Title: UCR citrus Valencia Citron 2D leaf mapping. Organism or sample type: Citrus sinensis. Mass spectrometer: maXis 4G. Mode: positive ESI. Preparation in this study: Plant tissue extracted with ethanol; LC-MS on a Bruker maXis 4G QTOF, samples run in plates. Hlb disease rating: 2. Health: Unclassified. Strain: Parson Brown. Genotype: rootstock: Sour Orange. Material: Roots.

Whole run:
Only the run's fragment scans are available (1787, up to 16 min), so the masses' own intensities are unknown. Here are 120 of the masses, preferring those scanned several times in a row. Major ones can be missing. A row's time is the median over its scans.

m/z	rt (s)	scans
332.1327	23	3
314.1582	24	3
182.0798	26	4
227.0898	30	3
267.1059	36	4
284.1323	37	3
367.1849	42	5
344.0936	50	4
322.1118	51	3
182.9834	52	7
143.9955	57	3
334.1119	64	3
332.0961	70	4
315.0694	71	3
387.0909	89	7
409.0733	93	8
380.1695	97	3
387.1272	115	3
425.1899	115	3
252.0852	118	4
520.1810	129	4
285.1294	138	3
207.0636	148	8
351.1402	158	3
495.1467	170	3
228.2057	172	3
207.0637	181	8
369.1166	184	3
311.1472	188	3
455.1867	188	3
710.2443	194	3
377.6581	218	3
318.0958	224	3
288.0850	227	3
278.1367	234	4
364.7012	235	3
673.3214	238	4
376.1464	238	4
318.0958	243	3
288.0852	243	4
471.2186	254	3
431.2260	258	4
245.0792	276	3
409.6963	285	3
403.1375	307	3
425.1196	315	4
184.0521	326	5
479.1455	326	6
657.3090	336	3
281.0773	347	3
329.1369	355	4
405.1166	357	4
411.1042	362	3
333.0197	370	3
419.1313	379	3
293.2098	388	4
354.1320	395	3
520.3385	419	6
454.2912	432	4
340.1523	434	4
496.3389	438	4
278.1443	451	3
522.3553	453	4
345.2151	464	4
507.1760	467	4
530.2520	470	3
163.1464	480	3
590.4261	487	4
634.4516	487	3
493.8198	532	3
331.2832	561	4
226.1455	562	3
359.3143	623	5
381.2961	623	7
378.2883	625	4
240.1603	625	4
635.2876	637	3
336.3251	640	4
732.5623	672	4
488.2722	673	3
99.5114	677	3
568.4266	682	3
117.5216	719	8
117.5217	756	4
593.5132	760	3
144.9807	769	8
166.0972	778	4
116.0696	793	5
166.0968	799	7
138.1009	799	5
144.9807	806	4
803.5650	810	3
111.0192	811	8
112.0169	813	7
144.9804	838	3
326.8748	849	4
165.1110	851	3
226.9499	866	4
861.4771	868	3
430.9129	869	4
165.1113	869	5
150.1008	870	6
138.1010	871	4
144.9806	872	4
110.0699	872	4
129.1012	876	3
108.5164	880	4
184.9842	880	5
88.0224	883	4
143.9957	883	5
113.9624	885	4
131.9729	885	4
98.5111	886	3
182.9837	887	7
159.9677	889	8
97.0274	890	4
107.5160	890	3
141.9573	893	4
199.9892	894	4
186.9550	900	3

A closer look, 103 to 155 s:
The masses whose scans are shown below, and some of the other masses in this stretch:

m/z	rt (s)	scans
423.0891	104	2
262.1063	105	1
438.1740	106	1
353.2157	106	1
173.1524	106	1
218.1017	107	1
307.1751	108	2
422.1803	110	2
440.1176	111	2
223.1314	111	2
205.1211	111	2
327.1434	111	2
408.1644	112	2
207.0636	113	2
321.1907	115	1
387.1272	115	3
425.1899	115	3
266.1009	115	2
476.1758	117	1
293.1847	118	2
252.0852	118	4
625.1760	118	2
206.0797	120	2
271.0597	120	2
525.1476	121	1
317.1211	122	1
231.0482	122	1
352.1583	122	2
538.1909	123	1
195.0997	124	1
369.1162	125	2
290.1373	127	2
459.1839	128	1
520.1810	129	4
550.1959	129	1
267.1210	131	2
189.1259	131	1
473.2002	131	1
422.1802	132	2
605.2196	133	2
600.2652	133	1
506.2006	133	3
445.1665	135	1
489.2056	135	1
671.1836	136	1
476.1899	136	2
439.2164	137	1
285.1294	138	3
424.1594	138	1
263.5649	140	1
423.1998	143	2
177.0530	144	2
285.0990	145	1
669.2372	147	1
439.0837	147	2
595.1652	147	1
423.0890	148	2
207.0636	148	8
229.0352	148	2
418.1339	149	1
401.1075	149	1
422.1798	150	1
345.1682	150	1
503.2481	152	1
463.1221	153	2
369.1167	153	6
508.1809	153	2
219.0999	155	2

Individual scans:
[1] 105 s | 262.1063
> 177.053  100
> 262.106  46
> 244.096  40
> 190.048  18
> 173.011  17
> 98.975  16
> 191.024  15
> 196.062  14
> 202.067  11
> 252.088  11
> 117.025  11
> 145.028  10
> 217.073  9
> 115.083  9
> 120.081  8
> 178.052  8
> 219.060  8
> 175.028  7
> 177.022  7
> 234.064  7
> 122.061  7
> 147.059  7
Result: Tentative composition C14H16NO4+. Estimated probability 0.69.
Fragment ions: 120.081 C8H10N+; 145.028 C9H5O2+; 177.053 C10H9O3+ loss of C4H7NO; 190.048 C10H8NO3+ loss of C4H8O; 244.096 C14H14NO3+ loss of H2O; 262.106 C14H16NO4+ precursor

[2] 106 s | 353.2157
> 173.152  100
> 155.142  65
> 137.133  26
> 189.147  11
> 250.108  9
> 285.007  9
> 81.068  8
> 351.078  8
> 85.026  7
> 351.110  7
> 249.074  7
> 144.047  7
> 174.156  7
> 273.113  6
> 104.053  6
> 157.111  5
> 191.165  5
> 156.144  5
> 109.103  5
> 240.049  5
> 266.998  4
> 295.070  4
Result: Tentative composition C16H33O8+. Estimated probability 0.61.
Fragment ions: 81.068 C6H9+; 155.142 C10H19O+; 173.152 C10H21O2+; 189.147 C10H21O3+

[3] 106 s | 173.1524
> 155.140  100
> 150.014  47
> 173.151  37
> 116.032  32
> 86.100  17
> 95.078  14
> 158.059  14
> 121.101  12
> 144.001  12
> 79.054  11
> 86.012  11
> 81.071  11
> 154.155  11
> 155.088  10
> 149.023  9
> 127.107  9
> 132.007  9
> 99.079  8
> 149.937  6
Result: Losses from the precursor: H2O to 155.140.

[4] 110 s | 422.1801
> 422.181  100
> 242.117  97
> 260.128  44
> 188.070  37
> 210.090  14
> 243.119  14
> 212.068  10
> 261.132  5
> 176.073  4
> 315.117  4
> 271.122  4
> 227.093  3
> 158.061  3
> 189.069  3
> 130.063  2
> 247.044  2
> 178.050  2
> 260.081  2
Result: Ion C21H28NO8+, likely [M+H]+ of C21H27NO8; structure open. Estimated probability 0.92. Likely class: Quinolines and derivatives.
Structure candidates for C21H27NO8 [M+H]+, most likely first: COc1c2c(nc3ccccc13)OC(C)(C)C(OC1OC(CO)C(O)C(O)C1O)C2 (in silico) 0.12; not listed 0.88
Fragment ions: 188.070 C11H10NO2+; 210.090 C14H12NO+; 212.068 C13H10NO2+; 242.117 C15H16NO2+; 260.128 C15H18NO3+; 422.181 C21H28NO8+ precursor

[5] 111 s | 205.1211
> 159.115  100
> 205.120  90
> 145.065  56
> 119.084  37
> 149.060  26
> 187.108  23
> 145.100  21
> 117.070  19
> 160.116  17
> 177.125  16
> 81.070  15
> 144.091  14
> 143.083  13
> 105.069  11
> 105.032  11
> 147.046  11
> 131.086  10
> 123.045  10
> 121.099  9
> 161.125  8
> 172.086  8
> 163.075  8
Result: Composition C13H17O2+; not identified further. Estimated probability 1.00.
Fragment ions: 81.070 C6H9+; 105.032 C7H5O+; 105.069 C8H9+; 117.070 C9H9+ loss of C4H8O2; 119.084 C9H11+ loss of C4H6O2; 121.099 C9H13+ loss of C4H4O2; 145.065 C10H9O+ loss of C3H8O; 145.100 C11H13+ loss of C2H4O2; 159.115 C12H15+ loss of CH2O2; 163.075 C10H11O2+ loss of C3H6; 177.125 C12H17O+ loss of CO; 187.108 C13H15O+ loss of H2O; 205.120 C13H17O2+ precursor

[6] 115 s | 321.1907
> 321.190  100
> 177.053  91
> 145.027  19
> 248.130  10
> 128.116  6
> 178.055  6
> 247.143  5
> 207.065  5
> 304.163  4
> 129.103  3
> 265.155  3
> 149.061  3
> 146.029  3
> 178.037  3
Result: Ion C16H25N4O3+, likely [M+H]+ of C16H24N4O3; structure open. Estimated probability 0.95. Likely class: Cinnamic acids and derivatives.
Structure candidates for C16H24N4O3 [M+H]+, most likely first: CN=C(N)NCCCCNC(=O)C=Cc1ccc(O)c(OC)c1 (in silico) 0.20; not listed 0.80
Fragment ions: 128.116 C6H14N3+; 145.027 C9H5O2+; 177.053 C10H9O3+; 247.143 C14H19N2O2+ loss of C2H6N2O; 304.163 C16H22N3O3+ loss of NH3; 321.190 C16H25N4O3+ precursor

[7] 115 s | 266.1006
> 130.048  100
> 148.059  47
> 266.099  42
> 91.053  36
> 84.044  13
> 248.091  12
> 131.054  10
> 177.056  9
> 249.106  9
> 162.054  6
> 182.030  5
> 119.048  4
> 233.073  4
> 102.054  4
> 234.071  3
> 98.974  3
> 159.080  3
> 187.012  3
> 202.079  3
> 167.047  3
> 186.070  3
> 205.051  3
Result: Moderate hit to N-Phenylacetylglutamic acid, O=C(O)CCC(NC(=O)Cc1ccccc1)C(=O)O; C13H15NO5 as [M+H]+. The formula is firmer than the structure. (Organic acids and derivatives / Carboxylic acids and derivatives).
Fragment ions: 84.044 C4H6NO+; 91.053 C7H7+; 102.054 C4H8NO2+; 130.048 C5H8NO3+; 148.059 C5H10NO4+; 266.099 C13H16NO5+ precursor

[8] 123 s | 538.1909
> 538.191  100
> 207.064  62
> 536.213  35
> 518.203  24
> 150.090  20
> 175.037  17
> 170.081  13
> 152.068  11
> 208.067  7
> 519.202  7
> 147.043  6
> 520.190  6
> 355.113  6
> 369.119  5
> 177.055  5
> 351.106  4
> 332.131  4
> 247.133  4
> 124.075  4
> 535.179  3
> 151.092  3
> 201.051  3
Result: Ion C25H32NO12+, likely [M+H]+ of C25H31NO12; structure open. Estimated probability 0.97.
Structure candidates for C25H31NO12 [M+H]+, most likely first: COc1cc(C=CC(=O)OCC2OC(OCc3cnc(C)c(O)c3CO)C(O)C(O)C2O)cc(OC)c1O (in silico) 0.18; not listed 0.82
Fragment ions: 124.075 C7H10NO+; 147.043 C9H7O2+; 150.090 C9H12NO+; 152.068 C8H10NO2+; 175.037 C10H7O3+; 177.055 C10H9O3+; 201.051 C12H9O3+; 207.064 C11H11O4+; 247.133 C15H19O3+; 332.131 C14H22NO8+; 351.106 C17H19O8+; 355.113 C20H19O6+; 538.191 C25H32NO12+ precursor

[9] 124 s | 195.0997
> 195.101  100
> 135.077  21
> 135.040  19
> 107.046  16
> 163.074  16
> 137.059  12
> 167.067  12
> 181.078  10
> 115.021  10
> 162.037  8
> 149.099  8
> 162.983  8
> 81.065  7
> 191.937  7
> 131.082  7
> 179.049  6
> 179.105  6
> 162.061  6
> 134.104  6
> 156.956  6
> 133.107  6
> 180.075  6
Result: Losses from the precursor: C2H4 to 167.067, C2H4O2 to 135.077, CH2O2 + H2O to 131.082.

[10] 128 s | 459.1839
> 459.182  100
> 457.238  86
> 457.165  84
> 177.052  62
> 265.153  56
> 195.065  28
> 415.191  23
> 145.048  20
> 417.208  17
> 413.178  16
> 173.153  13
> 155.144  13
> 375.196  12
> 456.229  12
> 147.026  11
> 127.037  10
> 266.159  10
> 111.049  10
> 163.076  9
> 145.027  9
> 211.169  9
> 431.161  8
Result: Tentative composition C18H31N6O4S2+. This ion alone may not settle the call. Estimated probability 0.76.
Fragment ions: 163.076 C7H15O2S+; 173.153 C10H21O2+; 211.169 C13H23O2+; 265.153 C14H21N2O3+; 413.178 C17H29N6O2S2+ loss of CH2O2; 415.191 C17H31N6O2S2+ loss of CO2; 459.182 C18H31N6O4S2+ precursor

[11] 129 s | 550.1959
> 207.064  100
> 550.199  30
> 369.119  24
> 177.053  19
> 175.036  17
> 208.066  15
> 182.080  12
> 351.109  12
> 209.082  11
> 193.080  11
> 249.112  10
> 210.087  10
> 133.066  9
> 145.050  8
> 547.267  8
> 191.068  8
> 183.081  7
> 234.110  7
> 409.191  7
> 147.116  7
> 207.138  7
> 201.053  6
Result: By mass alone: 147.116 C11H15+.

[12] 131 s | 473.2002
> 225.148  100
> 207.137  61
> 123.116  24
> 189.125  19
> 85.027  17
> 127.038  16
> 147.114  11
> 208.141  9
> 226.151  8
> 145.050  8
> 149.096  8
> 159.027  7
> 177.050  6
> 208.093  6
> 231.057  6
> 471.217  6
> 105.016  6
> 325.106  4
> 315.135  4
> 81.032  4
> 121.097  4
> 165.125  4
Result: Ion C22H33O11+, likely [M+H]+ of C22H32O11; structure open. Estimated probability 0.93.
Fragment ions: 85.027 C4H5O2+; 105.016 C3H5O4+; 123.116 C9H15+; 127.038 C6H7O3+; 145.050 C6H9O4+; 149.096 C10H13O+; 159.027 C6H7O5+; 189.125 C13H17O+; 207.137 C13H19O2+; 225.148 C13H21O3+; 325.106 C19H17O5+

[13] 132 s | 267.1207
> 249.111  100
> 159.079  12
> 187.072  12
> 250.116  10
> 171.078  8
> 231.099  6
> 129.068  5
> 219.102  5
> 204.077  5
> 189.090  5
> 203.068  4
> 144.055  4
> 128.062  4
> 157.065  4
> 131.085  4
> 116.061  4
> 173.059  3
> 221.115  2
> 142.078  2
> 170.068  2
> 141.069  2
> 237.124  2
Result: Ion C14H19O5+, likely [M+H]+ of C14H18O5; structure open. Estimated probability 0.91.
Fragment ions: 129.068 C10H9+; 159.079 C11H11O+; 171.078 C12H11O+; 187.072 C12H11O2+; 189.090 C12H13O2+ loss of C2H6O3; 203.068 C12H11O3+; 231.099 C14H15O3+ loss of 2 H2O; 249.111 C14H17O4+ loss of H2O

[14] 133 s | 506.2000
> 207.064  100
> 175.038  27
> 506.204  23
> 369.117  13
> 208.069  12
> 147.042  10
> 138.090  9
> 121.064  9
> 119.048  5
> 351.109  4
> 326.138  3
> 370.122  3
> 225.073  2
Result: Ion C25H32NO10+, likely [M+H]+ of C25H31NO10; structure open. Estimated probability 0.98.
Structure candidates for C25H31NO10 [M+H]+, most likely first: COc1cc(C=CC(=O)OCC2OC(Oc3ccc(CCN)cc3)C(O)C(O)C2O)cc(OC)c1O (in silico) 0.19; not listed 0.81
Fragment ions: 119.048 C8H7O+; 121.064 C8H9O+; 138.090 C8H12NO+; 147.042 C9H7O2+; 175.038 C10H7O3+; 207.064 C11H11O4+

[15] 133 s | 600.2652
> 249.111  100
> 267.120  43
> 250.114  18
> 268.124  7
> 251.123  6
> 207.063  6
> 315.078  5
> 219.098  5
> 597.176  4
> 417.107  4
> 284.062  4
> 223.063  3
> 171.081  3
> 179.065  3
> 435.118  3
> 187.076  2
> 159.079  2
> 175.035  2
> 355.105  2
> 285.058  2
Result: Tentative: Lyoniresinol 9'-glucoside (C28H38O13, [M+NH4]+), COc1cc(C2c3c(cc(OC)c(O)c3OC)CC(CO)C2COC2OC(CO)C(O)C(O)C2O)cc(OC)c1O, or a close isomer. Could also be COc1cc(C2c3cc(OC)c(OC4OC(CO)C(O)C(O)C4O)c(OC)c3CC(CO)C2CO)cc(OC)c1O. Belongs to Lignans, neolignans and related compounds / Lignan glycosides.
Fragment ions: 159.079 C11H11O+; 219.098 C13H15O3+; 249.111 C14H17O4+; 267.120 C14H19O5+

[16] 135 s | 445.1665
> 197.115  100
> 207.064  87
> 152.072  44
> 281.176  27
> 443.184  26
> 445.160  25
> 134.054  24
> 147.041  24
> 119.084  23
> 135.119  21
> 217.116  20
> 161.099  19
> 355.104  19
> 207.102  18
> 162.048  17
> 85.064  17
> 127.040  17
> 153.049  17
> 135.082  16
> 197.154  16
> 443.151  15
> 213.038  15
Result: Tentative composition C20H29O11+. A better scan would help confirm this.

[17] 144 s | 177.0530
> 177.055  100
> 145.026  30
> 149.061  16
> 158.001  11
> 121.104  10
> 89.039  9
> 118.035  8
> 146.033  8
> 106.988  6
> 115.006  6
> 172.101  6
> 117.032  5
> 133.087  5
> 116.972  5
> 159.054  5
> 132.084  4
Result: Composition C10H9O3+; not identified further. A better scan would help confirm this.

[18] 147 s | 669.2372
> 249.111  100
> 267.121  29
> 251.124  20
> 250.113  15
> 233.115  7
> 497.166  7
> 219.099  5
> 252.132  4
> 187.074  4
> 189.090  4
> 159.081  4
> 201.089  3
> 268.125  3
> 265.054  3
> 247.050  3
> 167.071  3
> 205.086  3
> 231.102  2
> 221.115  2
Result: Ion C31H41O16+, likely [M+H]+ of C31H40O16; structure open. Estimated probability 0.97. Likely class: Lignan glycosides.
Structure candidates for C31H40O16 [M+H]+, most likely first: COc1cc(C2c3c(cc(OC)c(O)c3OC)CC(CO)C2COC2OC(COC(=O)CC(=O)O)C(O)C(O)C2O)cc(OC)c1O (in silico) 0.16; COc1cc(C2c3c(cc(OC)c(O)c3OC)CC(COC3OC(COC(=O)CC(=O)O)C(O)C(O)C3O)C2CO)cc(OC)c1O (in silico) 0.04; not listed 0.80
Fragment ions: 219.099 C13H15O3+; 233.115 C14H17O3+; 249.111 C14H17O4+; 251.124 C14H19O4+; 267.121 C14H19O5+; 497.166 C23H29O12+

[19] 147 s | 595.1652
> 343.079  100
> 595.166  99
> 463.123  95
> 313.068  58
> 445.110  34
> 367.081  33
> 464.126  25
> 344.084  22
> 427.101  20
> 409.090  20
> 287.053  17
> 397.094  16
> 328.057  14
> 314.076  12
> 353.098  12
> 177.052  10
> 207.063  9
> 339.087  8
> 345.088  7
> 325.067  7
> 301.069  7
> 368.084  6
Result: Composition C27H31O15+; not identified further. Estimated probability 1.00.
Fragment ions: 177.052 C10H9O3+; 207.063 C11H11O4+; 287.053 C15H11O6+; 301.069 C16H13O6+; 313.068 C17H13O6+; 325.067 C18H13O6+; 339.087 C12H19O11+; 343.079 C18H15O7+; 353.098 C20H17O6+; 397.094 C14H21O13+; 445.110 C22H21O10+; 463.123 C22H23O11+; 595.166 C27H31O15+ precursor

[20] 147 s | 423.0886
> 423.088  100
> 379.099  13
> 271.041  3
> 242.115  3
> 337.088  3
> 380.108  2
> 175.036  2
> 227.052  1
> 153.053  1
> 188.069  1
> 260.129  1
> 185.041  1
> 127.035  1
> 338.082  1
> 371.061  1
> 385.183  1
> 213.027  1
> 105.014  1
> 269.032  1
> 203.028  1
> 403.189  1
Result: Ion C17H20NaO11+, likely [M+Na]+ of C17H20O11; structure open. Estimated probability 0.97.
Fragment ions: 127.035 C4H8NaO3+; 153.053 C8H9O3+; 203.028 C9H8NaO4+; 379.099 C16H20NaO9+ loss of CO2; 423.088 C17H20NaO11+ precursor

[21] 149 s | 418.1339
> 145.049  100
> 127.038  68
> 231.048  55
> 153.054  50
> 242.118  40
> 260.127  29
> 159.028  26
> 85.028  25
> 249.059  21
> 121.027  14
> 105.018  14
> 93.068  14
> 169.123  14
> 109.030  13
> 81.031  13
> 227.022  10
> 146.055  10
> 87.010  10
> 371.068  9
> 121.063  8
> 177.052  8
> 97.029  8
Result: Comes out with scan 20, and the two masses fit one molecule, C17H20O11, as [M+Na]+ there and [M+NH4]+ here. The ion is then C17H24NO11+.
Fragment ions: 85.028 C4H5O2+; 93.068 C7H9+; 105.018 C3H5O4+; 121.027 C7H5O2+; 121.063 C8H9O+; 127.038 C6H7O3+; 145.049 C6H9O4+; 153.054 C8H9O3+; 159.028 C6H7O5+; 177.052 C10H9O3+; 231.048 C9H11O7+; 249.059 C9H13O8+; 260.127 C15H18NO3+

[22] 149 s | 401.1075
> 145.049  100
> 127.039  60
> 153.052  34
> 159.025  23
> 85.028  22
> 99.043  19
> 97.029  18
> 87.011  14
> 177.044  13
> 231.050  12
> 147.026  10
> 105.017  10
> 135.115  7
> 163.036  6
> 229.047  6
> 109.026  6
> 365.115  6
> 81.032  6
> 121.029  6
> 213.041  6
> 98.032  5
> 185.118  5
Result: Comes out with scan 20, and the two masses fit one molecule, C17H20O11, as [M+Na]+ there and [M+H]+ here. That would make the ion C17H21O11+.
Structure candidates for C17H20O11 [M+H]+, most likely first: COC(=O)c1ccccc1OC1OC(COC(=O)CC(=O)O)C(O)C(O)C1O (in silico) 0.18; not listed 0.82
Fragment ions: 81.032 C5H5O+; 85.028 C4H5O2+; 99.043 C5H7O2+; 105.017 C3H5O4+; 109.026 C6H5O2+; 127.039 C6H7O3+; 135.115 C10H15+; 145.049 C6H9O4+; 147.026 C5H7O5+; 153.052 C8H9O3+; 163.036 C9H7O3+; 231.050 C9H11O7+

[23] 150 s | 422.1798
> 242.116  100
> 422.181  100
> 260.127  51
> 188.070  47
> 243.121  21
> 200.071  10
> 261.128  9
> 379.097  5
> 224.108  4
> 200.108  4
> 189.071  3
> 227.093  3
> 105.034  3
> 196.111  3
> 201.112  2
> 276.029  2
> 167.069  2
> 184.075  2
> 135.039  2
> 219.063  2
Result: Ion C21H28NO8+, likely [M+H]+ of C21H27NO8; structure open. Estimated probability 0.97. Likely class: Quinolines and derivatives.
Fragment ions: 188.070 C11H10NO2+; 200.071 C12H10NO2+; 242.116 C15H16NO2+; 260.127 C15H18NO3+; 422.181 C21H28NO8+ precursor

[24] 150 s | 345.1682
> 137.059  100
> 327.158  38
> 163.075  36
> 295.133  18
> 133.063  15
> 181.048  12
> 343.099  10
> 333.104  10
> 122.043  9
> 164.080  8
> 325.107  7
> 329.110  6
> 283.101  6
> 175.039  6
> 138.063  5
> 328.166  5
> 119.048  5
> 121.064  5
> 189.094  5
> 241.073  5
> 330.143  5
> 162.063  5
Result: Composition C20H25O5+; not identified further. Estimated probability 0.99.
Structure candidates, most likely first: Secoisolariciresinol, COc1cc(CC(CO)C(CO)Cc2ccc(O)c(OC)c2)ccc1O as [M+H-H2O]+ 0.22; 3,4-Divanillyltetrahydrofuran, COc1cc(CC2COCC2Cc2ccc(O)c(OC)c2)ccc1O as [M+H]+ 0.09; C=CCC1CC2(C(C)Cc3ccc(OC)c(O)c3)OCOC2=CC1=O as [M+H]+ 0.04; not listed 0.65
Fragment ions: 119.048 C8H7O+; 121.064 C8H9O+; 133.063 C9H9O+; 137.059 C8H9O2+; 181.048 C9H9O4+; 327.158 C20H23O4+ loss of H2O

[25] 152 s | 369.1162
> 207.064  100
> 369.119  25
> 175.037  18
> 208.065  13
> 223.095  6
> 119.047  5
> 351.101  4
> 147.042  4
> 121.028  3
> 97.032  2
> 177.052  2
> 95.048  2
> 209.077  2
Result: Composition C17H21O9+; not identified further. Estimated probability 1.00. Likely class: Cinnamic acids and derivatives.
Fragment ions: 119.047 C8H7O+; 175.037 C10H7O3+; 207.064 C11H11O4+; 223.095 C12H15O4+; 369.119 C17H21O9+ precursor

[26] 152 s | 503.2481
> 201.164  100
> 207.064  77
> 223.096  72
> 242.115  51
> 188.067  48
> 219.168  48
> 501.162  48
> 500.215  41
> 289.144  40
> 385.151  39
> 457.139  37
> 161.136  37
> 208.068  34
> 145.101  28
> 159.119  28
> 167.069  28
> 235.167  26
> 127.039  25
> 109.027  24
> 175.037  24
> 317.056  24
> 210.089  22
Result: Tentative composition C24H39O11+.

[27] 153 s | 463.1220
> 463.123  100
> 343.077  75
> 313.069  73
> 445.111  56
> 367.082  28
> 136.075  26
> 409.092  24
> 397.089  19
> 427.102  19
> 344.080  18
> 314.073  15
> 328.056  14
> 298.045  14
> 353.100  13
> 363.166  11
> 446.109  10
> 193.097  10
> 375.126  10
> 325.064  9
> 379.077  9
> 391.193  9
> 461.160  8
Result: Composition C22H23O11+; not identified further. Estimated probability 1.00. Likely class: Flavonoids.
Fragment ions: 313.069 C17H13O6+; 343.077 C18H15O7+; 353.100 C20H17O6+; 379.077 C21H15O7+; 397.089 C21H17O8+; 409.092 C22H17O8+ loss of 3 H2O; 427.102 C22H19O9+ loss of 2 H2O; 445.111 C22H21O10+ loss of H2O; 463.123 C22H23O11+ precursor

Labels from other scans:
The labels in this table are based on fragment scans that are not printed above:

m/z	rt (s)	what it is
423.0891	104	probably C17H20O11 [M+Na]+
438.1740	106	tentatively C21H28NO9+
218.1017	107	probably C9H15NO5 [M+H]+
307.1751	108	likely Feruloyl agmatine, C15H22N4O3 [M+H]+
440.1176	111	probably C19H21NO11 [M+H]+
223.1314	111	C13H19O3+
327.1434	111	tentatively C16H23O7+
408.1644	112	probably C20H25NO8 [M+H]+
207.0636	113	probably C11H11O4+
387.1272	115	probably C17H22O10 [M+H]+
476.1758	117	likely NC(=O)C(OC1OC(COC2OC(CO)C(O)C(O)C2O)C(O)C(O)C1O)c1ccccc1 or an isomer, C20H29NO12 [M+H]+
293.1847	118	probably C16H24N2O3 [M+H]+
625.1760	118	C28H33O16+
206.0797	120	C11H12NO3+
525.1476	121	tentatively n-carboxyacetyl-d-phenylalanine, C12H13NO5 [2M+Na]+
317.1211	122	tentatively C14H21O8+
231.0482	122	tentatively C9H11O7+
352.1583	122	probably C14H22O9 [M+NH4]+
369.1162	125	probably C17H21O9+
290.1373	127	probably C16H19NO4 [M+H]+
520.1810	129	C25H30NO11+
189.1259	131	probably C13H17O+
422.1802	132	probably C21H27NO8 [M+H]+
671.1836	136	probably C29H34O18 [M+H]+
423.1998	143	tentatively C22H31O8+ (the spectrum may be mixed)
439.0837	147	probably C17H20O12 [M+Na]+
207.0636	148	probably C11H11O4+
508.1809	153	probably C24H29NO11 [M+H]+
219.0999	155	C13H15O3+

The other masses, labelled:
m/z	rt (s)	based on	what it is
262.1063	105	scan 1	tentatively C14H16NO4+
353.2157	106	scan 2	tentatively C16H33O8+
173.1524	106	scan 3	unlabelled
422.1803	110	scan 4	probably C21H27NO8 [M+H]+
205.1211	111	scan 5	C13H17O2+
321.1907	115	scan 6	probably C16H24N4O3 [M+H]+
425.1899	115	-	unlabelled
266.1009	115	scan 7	tentatively N-Phenylacetylglutamic acid or an isomer, C13H15NO5 [M+H]+
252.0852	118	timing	probably [M+H]+ of the molecule that gives 525.1476 (tentatively n-carboxyacetyl-d-phenylalanine)
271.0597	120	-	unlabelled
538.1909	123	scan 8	probably C25H31NO12 [M+H]+
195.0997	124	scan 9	unlabelled
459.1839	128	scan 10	tentatively C18H31N6O4S2+
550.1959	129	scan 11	unlabelled
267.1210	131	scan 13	probably C14H18O5 [M+H]+
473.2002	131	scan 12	probably C22H32O11 [M+H]+
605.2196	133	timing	probably [M+Na]+ of the molecule that gives 600.2652 (tentatively Lyoniresinol 9'-glucoside or an isomer)
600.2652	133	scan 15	tentatively Lyoniresinol 9'-glucoside or an isomer, C28H38O13 [M+NH4]+
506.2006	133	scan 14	probably C25H31NO10 [M+H]+
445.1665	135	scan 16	tentatively C20H29O11+
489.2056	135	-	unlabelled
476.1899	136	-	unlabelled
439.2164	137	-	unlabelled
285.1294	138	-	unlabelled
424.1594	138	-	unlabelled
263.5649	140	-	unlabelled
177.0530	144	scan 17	probably C10H9O3+
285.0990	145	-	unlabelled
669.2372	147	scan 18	probably C31H40O16 [M+H]+
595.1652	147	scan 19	C27H31O15+
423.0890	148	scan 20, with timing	probably [M+Na]+ of the molecule that gives 401.1075 (C17H20O11)
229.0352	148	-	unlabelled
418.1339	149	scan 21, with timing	probably [M+NH4]+ of the molecule that gives 401.1075 (C17H20O11)
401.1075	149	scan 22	probably C17H20O11 [M+H]+
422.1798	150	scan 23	probably C21H27NO8 [M+H]+
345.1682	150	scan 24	C20H25O5+
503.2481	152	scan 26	tentatively C24H39O11+
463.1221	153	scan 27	C22H23O11+
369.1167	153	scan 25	C17H21O9+

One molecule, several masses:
- At 121 s, 2 masses probably come from one molecule, tentatively n-carboxyacetyl-d-phenylalanine (C12H13NO5): 525.1476 [2M+Na]+ and 252.0852 [M+H]+.
- At 133 s, 2 masses probably come from one molecule, tentatively Lyoniresinol 9'-glucoside or an isomer (C28H38O13): 600.2652 [M+NH4]+ and 605.2196 [M+Na]+.
- At 149 s, 3 masses probably come from one molecule, C17H20O11: 401.1075 [M+H]+, 423.0890 [M+Na]+ and 418.1339 [M+NH4]+.